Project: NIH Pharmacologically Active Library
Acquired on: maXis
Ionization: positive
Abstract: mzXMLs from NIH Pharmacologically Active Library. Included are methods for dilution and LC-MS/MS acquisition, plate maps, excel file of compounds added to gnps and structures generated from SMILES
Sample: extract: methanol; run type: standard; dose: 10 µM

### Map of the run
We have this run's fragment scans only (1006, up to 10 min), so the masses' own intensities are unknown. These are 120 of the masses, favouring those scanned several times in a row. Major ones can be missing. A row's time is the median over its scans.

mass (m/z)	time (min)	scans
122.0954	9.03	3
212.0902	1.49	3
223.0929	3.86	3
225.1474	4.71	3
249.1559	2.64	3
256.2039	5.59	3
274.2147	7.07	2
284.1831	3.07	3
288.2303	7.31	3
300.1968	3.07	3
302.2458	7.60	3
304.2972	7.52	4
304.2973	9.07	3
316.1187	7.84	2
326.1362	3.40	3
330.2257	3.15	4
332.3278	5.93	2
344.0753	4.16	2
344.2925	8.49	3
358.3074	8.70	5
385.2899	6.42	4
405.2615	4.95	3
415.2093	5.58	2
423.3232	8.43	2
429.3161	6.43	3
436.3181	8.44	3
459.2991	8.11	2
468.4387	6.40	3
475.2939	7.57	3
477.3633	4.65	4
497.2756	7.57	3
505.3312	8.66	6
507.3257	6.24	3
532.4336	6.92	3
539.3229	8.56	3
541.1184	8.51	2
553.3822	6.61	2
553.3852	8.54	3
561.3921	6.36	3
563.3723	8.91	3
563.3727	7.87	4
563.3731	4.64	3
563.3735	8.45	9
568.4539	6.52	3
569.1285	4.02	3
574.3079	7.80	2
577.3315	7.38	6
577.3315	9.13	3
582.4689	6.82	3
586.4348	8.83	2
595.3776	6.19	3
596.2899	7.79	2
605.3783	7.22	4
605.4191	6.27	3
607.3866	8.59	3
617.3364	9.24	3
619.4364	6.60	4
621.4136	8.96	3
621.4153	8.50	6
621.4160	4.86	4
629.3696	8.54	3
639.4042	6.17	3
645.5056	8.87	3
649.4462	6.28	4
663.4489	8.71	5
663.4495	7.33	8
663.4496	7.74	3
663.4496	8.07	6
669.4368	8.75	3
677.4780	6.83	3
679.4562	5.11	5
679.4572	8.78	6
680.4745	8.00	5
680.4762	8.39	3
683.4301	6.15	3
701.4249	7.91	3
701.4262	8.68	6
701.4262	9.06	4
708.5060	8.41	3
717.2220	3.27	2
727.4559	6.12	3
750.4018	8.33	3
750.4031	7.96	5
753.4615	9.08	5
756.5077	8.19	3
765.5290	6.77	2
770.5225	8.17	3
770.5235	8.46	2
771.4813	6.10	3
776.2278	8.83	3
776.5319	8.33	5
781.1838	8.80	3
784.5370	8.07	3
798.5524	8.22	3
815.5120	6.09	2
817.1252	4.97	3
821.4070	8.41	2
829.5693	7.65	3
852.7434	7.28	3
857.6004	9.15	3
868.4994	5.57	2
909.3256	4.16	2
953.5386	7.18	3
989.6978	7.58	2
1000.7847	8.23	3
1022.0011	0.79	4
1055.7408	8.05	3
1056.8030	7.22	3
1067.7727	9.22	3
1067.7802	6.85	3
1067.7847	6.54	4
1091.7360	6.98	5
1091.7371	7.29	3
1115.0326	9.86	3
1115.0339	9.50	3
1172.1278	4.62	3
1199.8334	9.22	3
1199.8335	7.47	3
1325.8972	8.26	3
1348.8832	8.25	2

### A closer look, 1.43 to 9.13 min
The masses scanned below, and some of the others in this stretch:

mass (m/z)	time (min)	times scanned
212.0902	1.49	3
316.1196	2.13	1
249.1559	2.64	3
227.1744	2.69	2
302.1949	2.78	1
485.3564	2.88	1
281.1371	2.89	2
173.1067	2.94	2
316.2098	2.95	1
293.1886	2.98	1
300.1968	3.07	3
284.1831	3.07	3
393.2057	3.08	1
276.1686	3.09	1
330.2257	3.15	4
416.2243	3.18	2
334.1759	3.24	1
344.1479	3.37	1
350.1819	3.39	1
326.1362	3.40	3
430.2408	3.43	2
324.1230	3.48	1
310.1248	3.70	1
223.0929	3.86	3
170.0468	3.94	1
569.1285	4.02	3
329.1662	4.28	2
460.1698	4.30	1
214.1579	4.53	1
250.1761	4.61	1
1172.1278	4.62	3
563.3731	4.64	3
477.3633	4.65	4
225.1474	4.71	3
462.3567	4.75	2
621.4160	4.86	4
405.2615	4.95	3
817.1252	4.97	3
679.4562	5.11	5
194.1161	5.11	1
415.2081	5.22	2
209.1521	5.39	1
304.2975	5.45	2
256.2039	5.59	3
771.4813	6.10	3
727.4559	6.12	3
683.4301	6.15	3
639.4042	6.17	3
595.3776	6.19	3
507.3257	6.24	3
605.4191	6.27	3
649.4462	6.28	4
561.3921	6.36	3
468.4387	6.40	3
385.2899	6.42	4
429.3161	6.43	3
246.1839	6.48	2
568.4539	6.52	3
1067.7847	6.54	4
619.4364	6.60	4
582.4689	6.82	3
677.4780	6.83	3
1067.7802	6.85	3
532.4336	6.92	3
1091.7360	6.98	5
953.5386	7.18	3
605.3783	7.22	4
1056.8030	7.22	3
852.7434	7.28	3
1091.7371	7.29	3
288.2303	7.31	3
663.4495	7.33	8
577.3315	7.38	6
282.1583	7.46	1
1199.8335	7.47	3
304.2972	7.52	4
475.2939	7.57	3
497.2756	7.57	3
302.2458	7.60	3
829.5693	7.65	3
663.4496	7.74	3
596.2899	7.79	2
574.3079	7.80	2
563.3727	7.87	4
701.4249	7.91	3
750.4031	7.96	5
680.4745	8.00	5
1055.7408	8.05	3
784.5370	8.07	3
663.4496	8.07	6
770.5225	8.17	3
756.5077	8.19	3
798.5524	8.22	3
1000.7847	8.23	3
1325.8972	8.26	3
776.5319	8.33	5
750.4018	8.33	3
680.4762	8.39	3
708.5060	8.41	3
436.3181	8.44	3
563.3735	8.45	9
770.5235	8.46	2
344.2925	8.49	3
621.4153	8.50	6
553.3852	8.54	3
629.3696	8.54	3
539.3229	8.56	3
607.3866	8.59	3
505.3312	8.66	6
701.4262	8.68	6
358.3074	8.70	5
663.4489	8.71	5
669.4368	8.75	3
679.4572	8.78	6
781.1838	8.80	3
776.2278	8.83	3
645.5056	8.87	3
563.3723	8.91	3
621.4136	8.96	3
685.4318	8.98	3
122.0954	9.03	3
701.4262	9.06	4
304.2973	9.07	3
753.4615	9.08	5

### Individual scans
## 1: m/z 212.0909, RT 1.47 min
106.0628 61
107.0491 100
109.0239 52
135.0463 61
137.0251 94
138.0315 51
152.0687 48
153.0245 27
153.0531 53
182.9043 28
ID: Composition C10H14NO4+; not identified further.

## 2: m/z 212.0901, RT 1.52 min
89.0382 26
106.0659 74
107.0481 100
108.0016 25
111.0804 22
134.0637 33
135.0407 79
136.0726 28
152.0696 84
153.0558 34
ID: C10H14NO4+; most likely C10H13NO4 as [M+H]+. No structure assigned. Confidence 0.91.
Annotated peaks: 153.0558 = C8H9O3+ (loss of C2H5NO); 152.0696 = C8H10NO2+ (loss of C2H4O2); 111.0804 = C7H11O+; 107.0481 = C7H7O+; 106.0659 = C7H8N+; 89.0382 = C7H5+
Candidates for C10H13NO4 [M+H]+, with the chance of each: methyl 3-hydroxytyrosinate, COC(=O)C(N)Cc1ccc(O)c(O)c1, p=0.43; none of these, p=0.57

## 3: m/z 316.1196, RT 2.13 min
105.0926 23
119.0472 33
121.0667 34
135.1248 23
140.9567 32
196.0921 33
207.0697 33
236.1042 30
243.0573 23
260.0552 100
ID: Tentatively Bumetrizole, Cc1cc(-n2nc3ccc(Cl)cc3n2)c(O)c(C(C)(C)C)c1 (C17H18ClN3O, [M+H]+). This scan alone may not settle the call. Confidence 0.69.
Annotated peaks: 260.0552 = C13H11ClN3O+ (loss of C4H8); 243.0573 = C15H12ClO+ (loss of C2H7N3); 236.1042 = C16H14NO+ (loss of CH5ClN2); 207.0697 = C11H12ClN2+
Candidates for C17H18ClN3O [M+H]+, with the chance of each: Bumetrizole, Cc1cc(-n2nc3ccc(Cl)cc3n2)c(O)c(C(C)(C)C)c1, p=0.69; none of these, p=0.31

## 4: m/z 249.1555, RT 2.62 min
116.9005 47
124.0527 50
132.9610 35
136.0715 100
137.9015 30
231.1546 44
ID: Composition C12H22N2NaO2+; not identified further. This scan alone may not settle the call. Some main peaks are unassigned, so the spectrum may be mixed.

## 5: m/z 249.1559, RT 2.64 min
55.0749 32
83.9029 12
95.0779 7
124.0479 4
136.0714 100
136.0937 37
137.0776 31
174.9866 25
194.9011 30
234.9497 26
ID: Composition C12H22N2NaO2+; not identified further. This scan alone may not settle the call. Some main peaks are unassigned, so the spectrum may be mixed.

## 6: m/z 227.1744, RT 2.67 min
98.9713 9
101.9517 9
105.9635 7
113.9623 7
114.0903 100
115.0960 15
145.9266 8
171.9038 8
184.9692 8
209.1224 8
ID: Best ion formula, uncertain: C12H23N2O2+. This scan alone may not settle the call. Confidence 0.87.
Annotated peaks: 114.0903 = C6H12NO+

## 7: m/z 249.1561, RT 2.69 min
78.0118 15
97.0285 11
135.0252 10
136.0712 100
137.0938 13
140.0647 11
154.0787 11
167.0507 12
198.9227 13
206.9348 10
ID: Composition C12H22N2NaO2+; not identified further. This scan alone may not settle the call. Confidence 0.93.
Annotated peaks: 137.0938 = C7H14NaO+; 136.0712 = C6H11NNaO+; 97.0285 = C5H5O2+

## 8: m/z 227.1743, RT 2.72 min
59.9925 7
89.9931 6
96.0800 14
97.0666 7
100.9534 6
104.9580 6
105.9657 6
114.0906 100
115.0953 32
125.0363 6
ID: Composition C12H23N2O2+; not identified further. This scan alone may not settle the call. Confidence 0.94.
Annotated peaks: 114.0906 = C6H12NO+; 96.0800 = C6H10N+

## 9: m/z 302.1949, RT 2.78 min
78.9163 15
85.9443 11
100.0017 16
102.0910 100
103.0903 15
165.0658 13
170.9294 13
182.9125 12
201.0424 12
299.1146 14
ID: C15H28NO5+; most likely C15H27NO5 as [M+H]+. No structure assigned. This scan alone may not settle the call. Confidence 0.87.
Annotated peaks: 102.0910 = C5H12NO+; 100.0017 = C3H2NO3+
Candidates for C15H27NO5 [M+H]+, with the chance of each: CC1(C)CC(OC(=O)CCC(=O)O)CC(C)(C)N1CCO, p=0.39; CCON1C(C)(C)CC(OC(=O)CCC(=O)O)CC1(C)C, p=0.08; CC(O)N1C(C)(C)CC(OC(=O)CCC(=O)O)CC1(C)C, p=0.04; none of these, p=0.49

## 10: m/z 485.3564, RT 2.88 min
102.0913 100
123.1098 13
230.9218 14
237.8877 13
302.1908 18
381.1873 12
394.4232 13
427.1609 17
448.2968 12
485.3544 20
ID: Best ion formula, uncertain: C26H49N2O6+. This scan alone may not settle the call. Some main peaks are unassigned, so the spectrum may be mixed.

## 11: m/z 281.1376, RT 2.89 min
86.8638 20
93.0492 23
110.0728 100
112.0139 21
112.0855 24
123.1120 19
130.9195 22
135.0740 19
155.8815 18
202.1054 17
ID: Best ion formula, uncertain: C16H17N4O+. This scan alone may not settle the call. Some main peaks are unassigned, so the spectrum may be mixed.

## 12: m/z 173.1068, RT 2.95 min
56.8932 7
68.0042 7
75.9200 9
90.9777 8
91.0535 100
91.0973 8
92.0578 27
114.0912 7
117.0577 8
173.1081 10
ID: Best ion formula, uncertain: C11H13N2+. This scan alone may not settle the call. Confidence 0.76.
Annotated peaks: 173.1081 = C11H13N2+ precursor; 91.0535 = C7H7+ (loss of C4H6N2)

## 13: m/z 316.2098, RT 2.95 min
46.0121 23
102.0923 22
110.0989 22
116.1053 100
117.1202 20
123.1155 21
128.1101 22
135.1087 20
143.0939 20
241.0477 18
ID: Best ion formula, uncertain: C16H30NO5+. This scan alone may not settle the call. Some main peaks are unassigned, so the spectrum may be mixed.

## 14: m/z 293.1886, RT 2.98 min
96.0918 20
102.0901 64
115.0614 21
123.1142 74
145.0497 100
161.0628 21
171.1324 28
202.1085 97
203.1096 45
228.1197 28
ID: Best ion formula, uncertain: C16H25N2O3+. This scan alone may not settle the call. Some main peaks are unassigned, so the spectrum may be mixed.

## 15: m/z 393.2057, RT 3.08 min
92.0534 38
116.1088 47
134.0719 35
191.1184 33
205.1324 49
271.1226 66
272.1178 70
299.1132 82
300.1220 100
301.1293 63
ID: Best ion formula, uncertain: C20H29N2O6+. This spectrum alone may not be enough to confirm it. Confidence 0.57.
Annotated peaks: 300.1220 = C17H18NO4+; 205.1324 = C12H17N2O+; 191.1184 = C11H15N2O+

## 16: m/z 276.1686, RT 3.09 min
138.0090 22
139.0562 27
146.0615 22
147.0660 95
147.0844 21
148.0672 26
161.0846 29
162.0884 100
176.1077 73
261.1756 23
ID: Best ion formula, uncertain: C15H22N3O2+. Some main peaks are unassigned, so the spectrum may be mixed.

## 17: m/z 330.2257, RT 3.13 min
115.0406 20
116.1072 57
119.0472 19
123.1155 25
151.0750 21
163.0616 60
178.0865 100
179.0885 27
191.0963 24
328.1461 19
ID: C17H32NO5+; most likely C17H31NO5 as [M+H]+. No structure assigned. This scan alone may not settle the call. Confidence 0.75.
Annotated peaks: 178.0865 = C10H12NO2+; 151.0750 = C9H11O2+; 123.1155 = C9H15+; 119.0472 = C8H7O+; 116.1072 = C6H14NO+

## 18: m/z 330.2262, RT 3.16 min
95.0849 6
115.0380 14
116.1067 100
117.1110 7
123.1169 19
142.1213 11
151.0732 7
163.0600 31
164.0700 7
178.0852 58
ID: Best ion formula, uncertain: C17H32NO5+. Confidence 0.69.
Annotated peaks: 178.0852 = C10H12NO2+; 164.0700 = C9H10NO2+; 163.0600 = C6H11O5+; 151.0732 = C9H11O2+; 142.1213 = C8H16NO+; 123.1169 = C9H15+; 116.1067 = C6H14NO+; 115.0380 = C5H7O3+; 95.0849 = C7H11+

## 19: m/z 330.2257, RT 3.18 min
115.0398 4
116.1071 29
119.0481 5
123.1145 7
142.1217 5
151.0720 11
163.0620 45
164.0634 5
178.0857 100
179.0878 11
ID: C17H32NO5+; most likely C17H31NO5 as [M+H]+. No structure assigned. This scan alone may not settle the call. Confidence 0.73.
Annotated peaks: 178.0857 = C10H12NO2+; 142.1217 = C8H16NO+; 119.0481 = C8H7O+; 116.1071 = C6H14NO+; 115.0398 = C5H7O3+

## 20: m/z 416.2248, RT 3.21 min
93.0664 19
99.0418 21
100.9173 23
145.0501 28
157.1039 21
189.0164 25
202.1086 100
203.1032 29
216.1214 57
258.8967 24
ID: Best ion formula, uncertain: C20H34NO8+. This scan alone may not settle the call. Some main peaks are unassigned, so the spectrum may be mixed.

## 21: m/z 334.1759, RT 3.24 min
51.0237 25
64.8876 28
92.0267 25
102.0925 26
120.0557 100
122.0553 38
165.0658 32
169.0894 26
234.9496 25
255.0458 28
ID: Composition C20H25NNaO2+; not identified further. Another ion of the same compound would help confirm this. Some main peaks are unassigned, so the spectrum may be mixed.

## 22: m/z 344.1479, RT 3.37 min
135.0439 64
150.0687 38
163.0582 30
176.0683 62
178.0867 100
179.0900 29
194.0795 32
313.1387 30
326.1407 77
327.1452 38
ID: Best ion formula, uncertain: C19H22NO5+. Confidence 0.58.
Annotated peaks: 326.1407 = C19H20NO4+ (loss of H2O); 194.0795 = C10H12NO3+; 178.0867 = C10H12NO2+; 176.0683 = C10H10NO2+; 163.0582 = C6H11O5+; 135.0439 = C8H7O2+

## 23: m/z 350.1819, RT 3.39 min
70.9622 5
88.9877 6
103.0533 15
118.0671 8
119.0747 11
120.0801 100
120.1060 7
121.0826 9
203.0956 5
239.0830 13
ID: Likely Nc1ccc(CCN2CCN(c3cccc(C(F)(F)F)c3)CC2)cc1 (C19H22F3N3, [M+H]+). Confidence 0.81.
Annotated peaks: 203.0956 = C12H12FN2+; 120.0801 = C8H10N+ from *CCc1ccc(N)cc1; 103.0533 = C8H7+
Candidates for C19H22F3N3 [M+H]+, with the chance of each: Nc1ccc(CCN2CCN(c3cccc(C(F)(F)F)c3)CC2)cc1, p=0.81; Nc1ccc(CCN2CCN(c3ccc(C(F)(F)F)cc3)CC2)cc1, p=0.05; none of these, p=0.14

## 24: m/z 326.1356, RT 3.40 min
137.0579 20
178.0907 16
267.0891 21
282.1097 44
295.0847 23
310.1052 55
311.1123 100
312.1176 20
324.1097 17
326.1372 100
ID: Best ion formula, uncertain: C19H20NO4+.

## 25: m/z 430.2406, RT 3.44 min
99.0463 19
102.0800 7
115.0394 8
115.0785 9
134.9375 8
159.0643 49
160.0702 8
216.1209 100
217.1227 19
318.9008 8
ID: Tentatively COC(=O)CCC(=O)OCCN1C(C)(C)CC(OC(=O)CCC(=O)OC)CC1(C)C (C21H35NO8, [M+H]+). This scan alone may not settle the call. Confidence 0.66.
Annotated peaks: 216.1209 = C10H18NO4+; 159.0643 = C7H11O4+; 115.0394 = C5H7O3+
Candidates for C21H35NO8 [M+H]+, with the chance of each: COC(=O)CCC(=O)OCCN1C(C)(C)CC(OC(=O)CCC(=O)OC)CC1(C)C, p=0.66; none of these, p=0.34

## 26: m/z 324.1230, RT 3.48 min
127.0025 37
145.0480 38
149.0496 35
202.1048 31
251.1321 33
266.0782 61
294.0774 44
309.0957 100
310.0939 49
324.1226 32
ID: Best ion formula, uncertain: C19H18NO4+. Some main peaks are unassigned, so the spectrum may be mixed.

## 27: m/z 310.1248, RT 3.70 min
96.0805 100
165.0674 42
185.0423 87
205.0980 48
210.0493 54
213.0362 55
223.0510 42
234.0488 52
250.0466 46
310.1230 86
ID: Tentatively Ketotifen, CN1CCC(=C2c3ccccc3CC(=O)c3sccc32)CC1 (C19H19NOS, [M+H]+). Confidence 0.57.
Annotated peaks: 310.1230 = C19H20NOS+ precursor; 213.0362 = C13H9OS+ (loss of C6H11N); 185.0423 = C12H9S+; 96.0805 = C6H10N+
Candidates for C19H19NOS [M+H]+, with the chance of each: Ketotifen, CN1CCC(=C2c3ccccc3CC(=O)c3sccc32)CC1, p=0.57; CN1CCC(c2c3ccccc3cc(=O)c3sccc23)CC1, p=0.31; none of these, p=0.12

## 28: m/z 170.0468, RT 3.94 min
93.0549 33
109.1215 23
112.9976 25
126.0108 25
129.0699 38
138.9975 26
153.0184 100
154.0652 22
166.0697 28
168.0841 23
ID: Best ion formula, uncertain: C7H9ClN3+. Some main peaks are unassigned, so the spectrum may be mixed.

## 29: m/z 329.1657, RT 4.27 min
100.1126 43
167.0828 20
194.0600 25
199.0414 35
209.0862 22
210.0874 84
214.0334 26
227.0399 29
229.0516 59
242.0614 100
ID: Tentatively Levomepromazine, COc1ccc2c(c1)N(CC(C)CN(C)C)c1ccccc1S2 (C19H24N2OS, [M+H]+). Some main peaks are unassigned, so the spectrum may be mixed.

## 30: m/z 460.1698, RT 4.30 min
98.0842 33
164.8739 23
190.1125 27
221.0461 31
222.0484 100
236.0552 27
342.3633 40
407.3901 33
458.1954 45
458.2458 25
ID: [M+Na]+ of C22H26F3N3OS; a weak lead is Fluphenazine, OCCN1CCN(CCCN2c3ccccc3Sc3ccc(C(F)(F)F)cc32)CC1 or something close to it. Another ion of the same compound would help confirm this. Confidence 0.58.
Annotated peaks: 221.0461 = C12H7FN2Na+

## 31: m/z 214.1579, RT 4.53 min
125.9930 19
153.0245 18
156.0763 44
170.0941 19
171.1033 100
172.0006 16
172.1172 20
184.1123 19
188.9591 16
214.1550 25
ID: Best ion formula, uncertain: C15H20N+. This scan alone may not settle the call. Some main peaks are unassigned, so the spectrum may be mixed.

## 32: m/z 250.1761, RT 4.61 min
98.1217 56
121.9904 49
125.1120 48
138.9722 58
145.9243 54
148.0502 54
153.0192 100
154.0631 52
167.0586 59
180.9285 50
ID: Best ion formula, uncertain: C13H25NNaO2+. Another ion of the same compound would help confirm this. Some main peaks are unassigned, so the spectrum may be mixed.

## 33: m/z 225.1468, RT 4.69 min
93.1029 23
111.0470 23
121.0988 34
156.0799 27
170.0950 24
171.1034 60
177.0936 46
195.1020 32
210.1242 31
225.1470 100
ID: Best ion formula, uncertain: C13H21O3+. This scan alone may not settle the call. Some main peaks are unassigned, so the spectrum may be mixed.

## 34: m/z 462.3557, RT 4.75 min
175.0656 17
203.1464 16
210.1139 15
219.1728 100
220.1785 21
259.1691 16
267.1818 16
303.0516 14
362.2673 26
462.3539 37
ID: Best ion formula, uncertain: C28H48NO4+. This scan alone may not settle the call. Confidence 0.71.
Annotated peaks: 462.3539 = C28H48NO4+ precursor; 362.2673 = C22H36NO3+; 259.1691 = C17H23O2+; 219.1728 = C15H23O+; 210.1139 = C11H16NO3+

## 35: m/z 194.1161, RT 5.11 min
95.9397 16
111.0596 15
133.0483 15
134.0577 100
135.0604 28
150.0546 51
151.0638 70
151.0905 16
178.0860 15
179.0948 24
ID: C11H16NO2+; most likely C11H15NO2 as [M+H]+. No structure assigned. Some main peaks are unassigned, so the spectrum may be mixed.

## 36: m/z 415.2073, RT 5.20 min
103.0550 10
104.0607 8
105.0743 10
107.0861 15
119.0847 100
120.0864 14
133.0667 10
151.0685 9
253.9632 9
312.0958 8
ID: Best ion formula, uncertain: C22H32NaO6+. Confidence 0.84.
Annotated peaks: 119.0847 = C9H11+; 107.0861 = C8H11+; 103.0550 = C8H7+

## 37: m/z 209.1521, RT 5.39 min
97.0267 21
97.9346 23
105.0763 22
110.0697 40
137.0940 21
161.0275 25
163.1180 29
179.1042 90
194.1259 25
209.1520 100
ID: Best ion formula, uncertain: C13H21O2+. This scan alone may not settle the call. Some main peaks are unassigned, so the spectrum may be mixed.

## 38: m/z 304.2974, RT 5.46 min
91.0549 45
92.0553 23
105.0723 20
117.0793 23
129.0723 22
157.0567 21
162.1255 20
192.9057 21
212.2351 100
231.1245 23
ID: [M]+ of C21H38N; a weak lead is Benzododecinium, CCCCCCCCCCCC[N+](C)(C)Cc1ccccc1 or something close to it. Some main peaks are unassigned, so the spectrum may be mixed.

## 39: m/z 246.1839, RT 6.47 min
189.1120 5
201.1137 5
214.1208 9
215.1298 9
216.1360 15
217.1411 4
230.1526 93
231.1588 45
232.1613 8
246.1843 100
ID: C16H24NO+; most likely C16H23NO as [M+H]+. No structure assigned. Confidence 0.91.
Annotated peaks: 246.1843 = C16H24NO+ precursor; 230.1526 = C15H20NO+ (loss of CH4); 216.1360 = C14H18NO+ (loss of C2H6)
Candidates for C16H23NO [M+H]+, with the chance of each: 5,7-ditert-butyl-2-methyl-1,3-benzoxazole, Cc1nc2cc(C(C)(C)C)cc(C(C)(C)C)c2o1, p=0.33; 6,8-ditert-butyl-2H-pyrano[2,3-c]pyridine, CC(C)(C)c1cc2c(c(C(C)(C)C)n1)OCC=C2, p=0.04; none of these, p=0.63

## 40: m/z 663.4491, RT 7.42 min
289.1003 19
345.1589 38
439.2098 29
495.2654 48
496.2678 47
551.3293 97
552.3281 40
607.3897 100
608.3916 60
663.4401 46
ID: Composition C42H64O4P+; not identified further. Confidence 0.91.
Annotated peaks: 607.3897 = C38H56O4P+ (loss of C4H8); 551.3293 = C34H48O4P+; 495.2654 = C30H40O4P+
Candidates for C42H63O4P [M+H]+, with the chance of each: Tris(2,4-di-tert-butylphenyl)phosphate, CC(C)(C)c1ccc(OP(=O)(Oc2ccc(C(C)(C)C)cc2C(C)(C)C)Oc2ccc(C(C)(C)C)cc2C(C)(C)C)c(C(C)(C)C)c1, p=0.21; tris(2,6-ditert-butylphenyl) phosphate, CC(C)(C)c1cccc(C(C)(C)C)c1OP(=O)(Oc1c(C(C)(C)C)cccc1C(C)(C)C)Oc1c(C(C)(C)C)cccc1C(C)(C)C, p=0.06; none of these, p=0.73

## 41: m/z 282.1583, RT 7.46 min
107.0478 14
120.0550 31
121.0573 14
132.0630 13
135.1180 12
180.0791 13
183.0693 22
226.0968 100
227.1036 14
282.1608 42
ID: Best ion formula, uncertain: C17H20N3O+. Confidence 0.58.
Annotated peaks: 282.1608 = C17H20N3O+ precursor; 226.0968 = C13H12N3O+ (loss of C4H8); 180.0791 = C13H10N+; 135.1180 = C10H15+; 120.0550 = C6H6N3+; 107.0478 = C7H7O+
Candidates for C17H19N3O [M+H]+, with the chance of each: 2-(benzotriazol-2-yl)-6-tert-butyl-4-methylphenol, Cc1cc(-n2nc3ccccc3n2)c(O)c(C(C)(C)C)c1, p=0.18; none of these, p=0.82

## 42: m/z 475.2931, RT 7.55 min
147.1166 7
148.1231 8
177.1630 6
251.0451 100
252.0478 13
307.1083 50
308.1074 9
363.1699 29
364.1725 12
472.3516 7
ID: Tentatively bis(2,4-ditert-butylphenyl) hydrogen phosphate, CC(C)(C)c1ccc(OP(=O)(O)Oc2ccc(C(C)(C)C)cc2C(C)(C)C)c(C(C)(C)C)c1 (C28H43O4P, [M+H]+). This scan alone may not settle the call. Confidence 0.59.
Annotated peaks: 363.1699 = C20H28O4P+; 307.1083 = C16H20O4P+; 251.0451 = C12H12O4P+; 177.1630 = C13H21+; 147.1166 = C11H15+
Candidates for C28H43O4P [M+H]+, with the chance of each: bis(2,4-ditert-butylphenyl) hydrogen phosphate, CC(C)(C)c1ccc(OP(=O)(O)Oc2ccc(C(C)(C)C)cc2C(C)(C)C)c(C(C)(C)C)c1, p=0.59; none of these, p=0.41

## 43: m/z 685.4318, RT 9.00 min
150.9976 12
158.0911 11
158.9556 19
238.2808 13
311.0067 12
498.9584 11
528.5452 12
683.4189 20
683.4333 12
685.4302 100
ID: Best ion formula, uncertain: C42H63NaO4P+. Another ion of the same compound would help confirm this.

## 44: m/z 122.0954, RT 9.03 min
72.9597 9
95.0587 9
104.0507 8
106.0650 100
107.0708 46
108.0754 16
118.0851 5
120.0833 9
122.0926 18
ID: C8H12N+; most likely C8H11N as [M+H]+. No structure assigned. This scan alone may not settle the call. Confidence 0.85.
Annotated peaks: 106.0650 = C7H8N+ (loss of CH4)
Candidates for C8H11N [M+H]+, with the chance of each: N,N-Dimethylaniline, CN(C)c1ccccc1, p=0.18; none of these, p=0.82

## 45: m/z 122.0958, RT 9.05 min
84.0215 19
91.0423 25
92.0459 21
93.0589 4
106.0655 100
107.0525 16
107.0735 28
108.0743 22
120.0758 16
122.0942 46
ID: C8H12N+; most likely C8H11N as [M+H]+. No structure assigned. Confidence 0.77.
Annotated peaks: 122.0942 = C8H12N+ precursor; 106.0655 = C7H8N+ (loss of CH4)
Candidates, with the chance of each: N,N-Dimethylaniline, CN(C)c1ccccc1 as [M+H]+, p=0.09; 1,2,5-trimethylpyridin-1-ium, Cc1ccc(C)[n+](C)c1 as [M]+, p=0.05; none of these, p=0.86

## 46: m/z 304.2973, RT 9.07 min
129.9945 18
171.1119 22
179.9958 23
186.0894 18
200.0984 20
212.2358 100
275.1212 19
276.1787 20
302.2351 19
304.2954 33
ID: [M]+ of C21H38N; a weak lead is Benzododecinium, CCCCCCCCCCCC[N+](C)(C)Cc1ccccc1 or something close to it. Some main peaks are unassigned, so the spectrum may be mixed.

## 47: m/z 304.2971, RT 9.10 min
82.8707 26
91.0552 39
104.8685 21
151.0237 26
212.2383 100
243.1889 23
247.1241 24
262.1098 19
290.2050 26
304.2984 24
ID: [M]+ of C21H38N; a weak lead is Benzododecinium, CCCCCCCCCCCC[N+](C)(C)Cc1ccccc1 or something close to it. Some main peaks are unassigned, so the spectrum may be mixed.

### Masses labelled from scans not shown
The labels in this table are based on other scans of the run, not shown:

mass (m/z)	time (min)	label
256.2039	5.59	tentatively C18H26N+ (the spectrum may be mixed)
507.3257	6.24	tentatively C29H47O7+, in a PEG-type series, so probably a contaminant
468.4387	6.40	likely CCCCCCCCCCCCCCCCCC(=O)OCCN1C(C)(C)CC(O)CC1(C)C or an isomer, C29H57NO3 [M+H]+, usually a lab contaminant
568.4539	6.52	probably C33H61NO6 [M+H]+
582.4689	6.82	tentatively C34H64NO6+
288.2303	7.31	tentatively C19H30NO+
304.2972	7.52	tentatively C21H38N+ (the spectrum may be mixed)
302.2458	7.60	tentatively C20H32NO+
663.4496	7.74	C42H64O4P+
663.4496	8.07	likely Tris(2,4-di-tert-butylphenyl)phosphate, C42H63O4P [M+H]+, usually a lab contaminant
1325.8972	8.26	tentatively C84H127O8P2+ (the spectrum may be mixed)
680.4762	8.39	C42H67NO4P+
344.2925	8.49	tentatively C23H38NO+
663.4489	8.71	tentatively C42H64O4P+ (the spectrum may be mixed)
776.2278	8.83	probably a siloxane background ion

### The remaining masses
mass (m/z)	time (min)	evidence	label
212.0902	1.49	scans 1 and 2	probably C10H13NO4 [M+H]+
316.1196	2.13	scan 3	tentatively Bumetrizole, C17H18ClN3O [M+H]+, usually a lab contaminant
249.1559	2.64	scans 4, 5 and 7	probably C12H22N2NaO2+ (the spectrum may be mixed)
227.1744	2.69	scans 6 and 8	tentatively C12H23N2O2+
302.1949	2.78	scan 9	probably C15H27NO5 [M+H]+
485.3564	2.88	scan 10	tentatively C26H49N2O6+ (the spectrum may be mixed)
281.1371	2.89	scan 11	tentatively C16H17N4O+ (the spectrum may be mixed)
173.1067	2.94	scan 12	tentatively C11H13N2+
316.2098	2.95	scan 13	tentatively C16H30NO5+ (the spectrum may be mixed)
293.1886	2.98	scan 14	tentatively C16H25N2O3+ (the spectrum may be mixed)
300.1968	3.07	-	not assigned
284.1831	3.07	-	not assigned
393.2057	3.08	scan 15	tentatively C20H29N2O6+
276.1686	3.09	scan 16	tentatively C15H22N3O2+ (the spectrum may be mixed)
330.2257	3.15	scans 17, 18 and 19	probably C17H31NO5 [M+H]+
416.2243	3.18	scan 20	tentatively C20H34NO8+ (the spectrum may be mixed)
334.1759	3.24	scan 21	probably C20H25NNaO2+ (the spectrum may be mixed)
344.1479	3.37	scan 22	tentatively C19H22NO5+
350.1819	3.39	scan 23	likely Nc1ccc(CCN2CCN(c3cccc(C(F)(F)F)c3)CC2)cc1, C19H22F3N3 [M+H]+
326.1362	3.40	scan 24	tentatively C19H20NO4+
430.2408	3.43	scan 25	tentatively COC(=O)CCC(=O)OCCN1C(C)(C)CC(OC(=O)CCC(=O)OC)CC1(C)C, C21H35NO8 [M+H]+, usually a lab contaminant
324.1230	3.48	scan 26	tentatively C19H18NO4+ (the spectrum may be mixed)
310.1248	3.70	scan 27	tentatively Ketotifen, C19H19NOS [M+H]+
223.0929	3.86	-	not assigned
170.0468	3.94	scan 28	tentatively C7H9ClN3+ (the spectrum may be mixed)
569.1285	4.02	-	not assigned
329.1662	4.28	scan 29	tentatively Levomepromazine, C19H24N2OS [M+H]+ (the spectrum may be mixed)
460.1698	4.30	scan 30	tentatively Fluphenazine or an isomer, C22H26F3N3OS [M+Na]+
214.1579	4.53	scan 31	tentatively C15H20N+ (the spectrum may be mixed)
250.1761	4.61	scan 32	tentatively C13H25NNaO2+ (the spectrum may be mixed)
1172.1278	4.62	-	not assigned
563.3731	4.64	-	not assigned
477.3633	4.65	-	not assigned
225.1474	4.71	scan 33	tentatively C13H21O3+ (the spectrum may be mixed)
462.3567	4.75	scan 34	tentatively C28H48NO4+
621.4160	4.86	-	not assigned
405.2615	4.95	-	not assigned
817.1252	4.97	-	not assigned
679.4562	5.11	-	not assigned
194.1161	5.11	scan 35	probably C11H15NO2 [M+H]+ (the spectrum may be mixed)
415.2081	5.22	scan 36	tentatively C22H32NaO6+
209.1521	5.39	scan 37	tentatively C13H21O2+ (the spectrum may be mixed)
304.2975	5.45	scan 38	tentatively Benzododecinium or an isomer, C21H38N [M]+ (the spectrum may be mixed), usually a lab contaminant
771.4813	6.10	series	likely a PEG-type polymer or detergent, one of a series with steps of C2H4O
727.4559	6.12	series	likely a PEG-type polymer or detergent, one of a series with steps of C2H4O
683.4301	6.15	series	likely a PEG-type polymer or detergent, one of a series with steps of C2H4O
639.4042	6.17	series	likely a PEG-type polymer or detergent, one of a series with steps of C2H4O
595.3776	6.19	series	likely a PEG-type polymer or detergent, one of a series with steps of C2H4O
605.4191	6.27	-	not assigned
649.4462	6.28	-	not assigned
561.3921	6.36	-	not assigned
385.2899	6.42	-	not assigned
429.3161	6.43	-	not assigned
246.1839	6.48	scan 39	probably C16H23NO [M+H]+
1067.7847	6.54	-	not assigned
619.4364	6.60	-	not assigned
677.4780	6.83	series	likely a PEG-type polymer or detergent, one of a series with steps of C2H4O
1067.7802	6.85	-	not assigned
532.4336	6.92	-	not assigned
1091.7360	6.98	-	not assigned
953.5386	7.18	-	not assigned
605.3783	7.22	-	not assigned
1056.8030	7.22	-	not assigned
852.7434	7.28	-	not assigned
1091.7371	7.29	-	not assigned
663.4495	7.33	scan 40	C42H64O4P+
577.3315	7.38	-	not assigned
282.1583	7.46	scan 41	tentatively C17H20N3O+
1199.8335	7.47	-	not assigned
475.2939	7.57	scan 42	tentatively bis(2,4-ditert-butylphenyl) hydrogen phosphate, C28H43O4P [M+H]+, usually a lab contaminant
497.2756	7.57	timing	probably [M+Na]+ of the molecule that gives 475.2939 (C28H43O4P), usually a lab contaminant
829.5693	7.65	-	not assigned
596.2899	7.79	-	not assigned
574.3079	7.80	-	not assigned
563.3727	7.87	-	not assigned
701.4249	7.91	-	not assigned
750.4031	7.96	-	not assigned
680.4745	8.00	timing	probably [M+NH4]+ of the molecule that gives 663.4496 (likely Tris(2,4-di-tert-butylphenyl)phosphate), usually a lab contaminant
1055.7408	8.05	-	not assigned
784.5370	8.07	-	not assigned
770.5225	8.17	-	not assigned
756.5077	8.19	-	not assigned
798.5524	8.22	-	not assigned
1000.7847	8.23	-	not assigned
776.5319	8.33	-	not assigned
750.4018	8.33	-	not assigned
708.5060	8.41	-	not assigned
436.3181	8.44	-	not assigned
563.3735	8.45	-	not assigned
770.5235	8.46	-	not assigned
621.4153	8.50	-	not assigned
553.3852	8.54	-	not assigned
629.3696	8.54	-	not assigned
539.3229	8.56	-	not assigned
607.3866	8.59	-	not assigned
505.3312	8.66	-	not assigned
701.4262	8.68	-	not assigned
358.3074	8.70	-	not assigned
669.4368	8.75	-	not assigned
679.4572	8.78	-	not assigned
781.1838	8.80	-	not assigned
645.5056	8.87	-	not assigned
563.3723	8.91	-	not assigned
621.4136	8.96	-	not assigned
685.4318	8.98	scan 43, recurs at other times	tentatively C42H63NaO4P+ (perhaps background, or a peak's tail)
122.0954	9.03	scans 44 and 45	probably C8H11N [M+H]+
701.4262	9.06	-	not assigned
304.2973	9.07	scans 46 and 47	tentatively Benzododecinium or an isomer, C21H38N [M]+ (the spectrum may be mixed), usually a lab contaminant
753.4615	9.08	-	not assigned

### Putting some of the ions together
- At 7.57 min, 2 masses probably come from one molecule, tentatively bis(2,4-ditert-butylphenyl) hydrogen phosphate (C28H43O4P), usually a lab contaminant: 475.2939 [M+H]+ and 497.2756 [M+Na]+.
- At 8.07 min, 2 masses probably come from one molecule, likely Tris(2,4-di-tert-butylphenyl)phosphate (C42H63O4P), usually a lab contaminant: 663.4496 [M+H]+ and 680.4745 [M+NH4]+.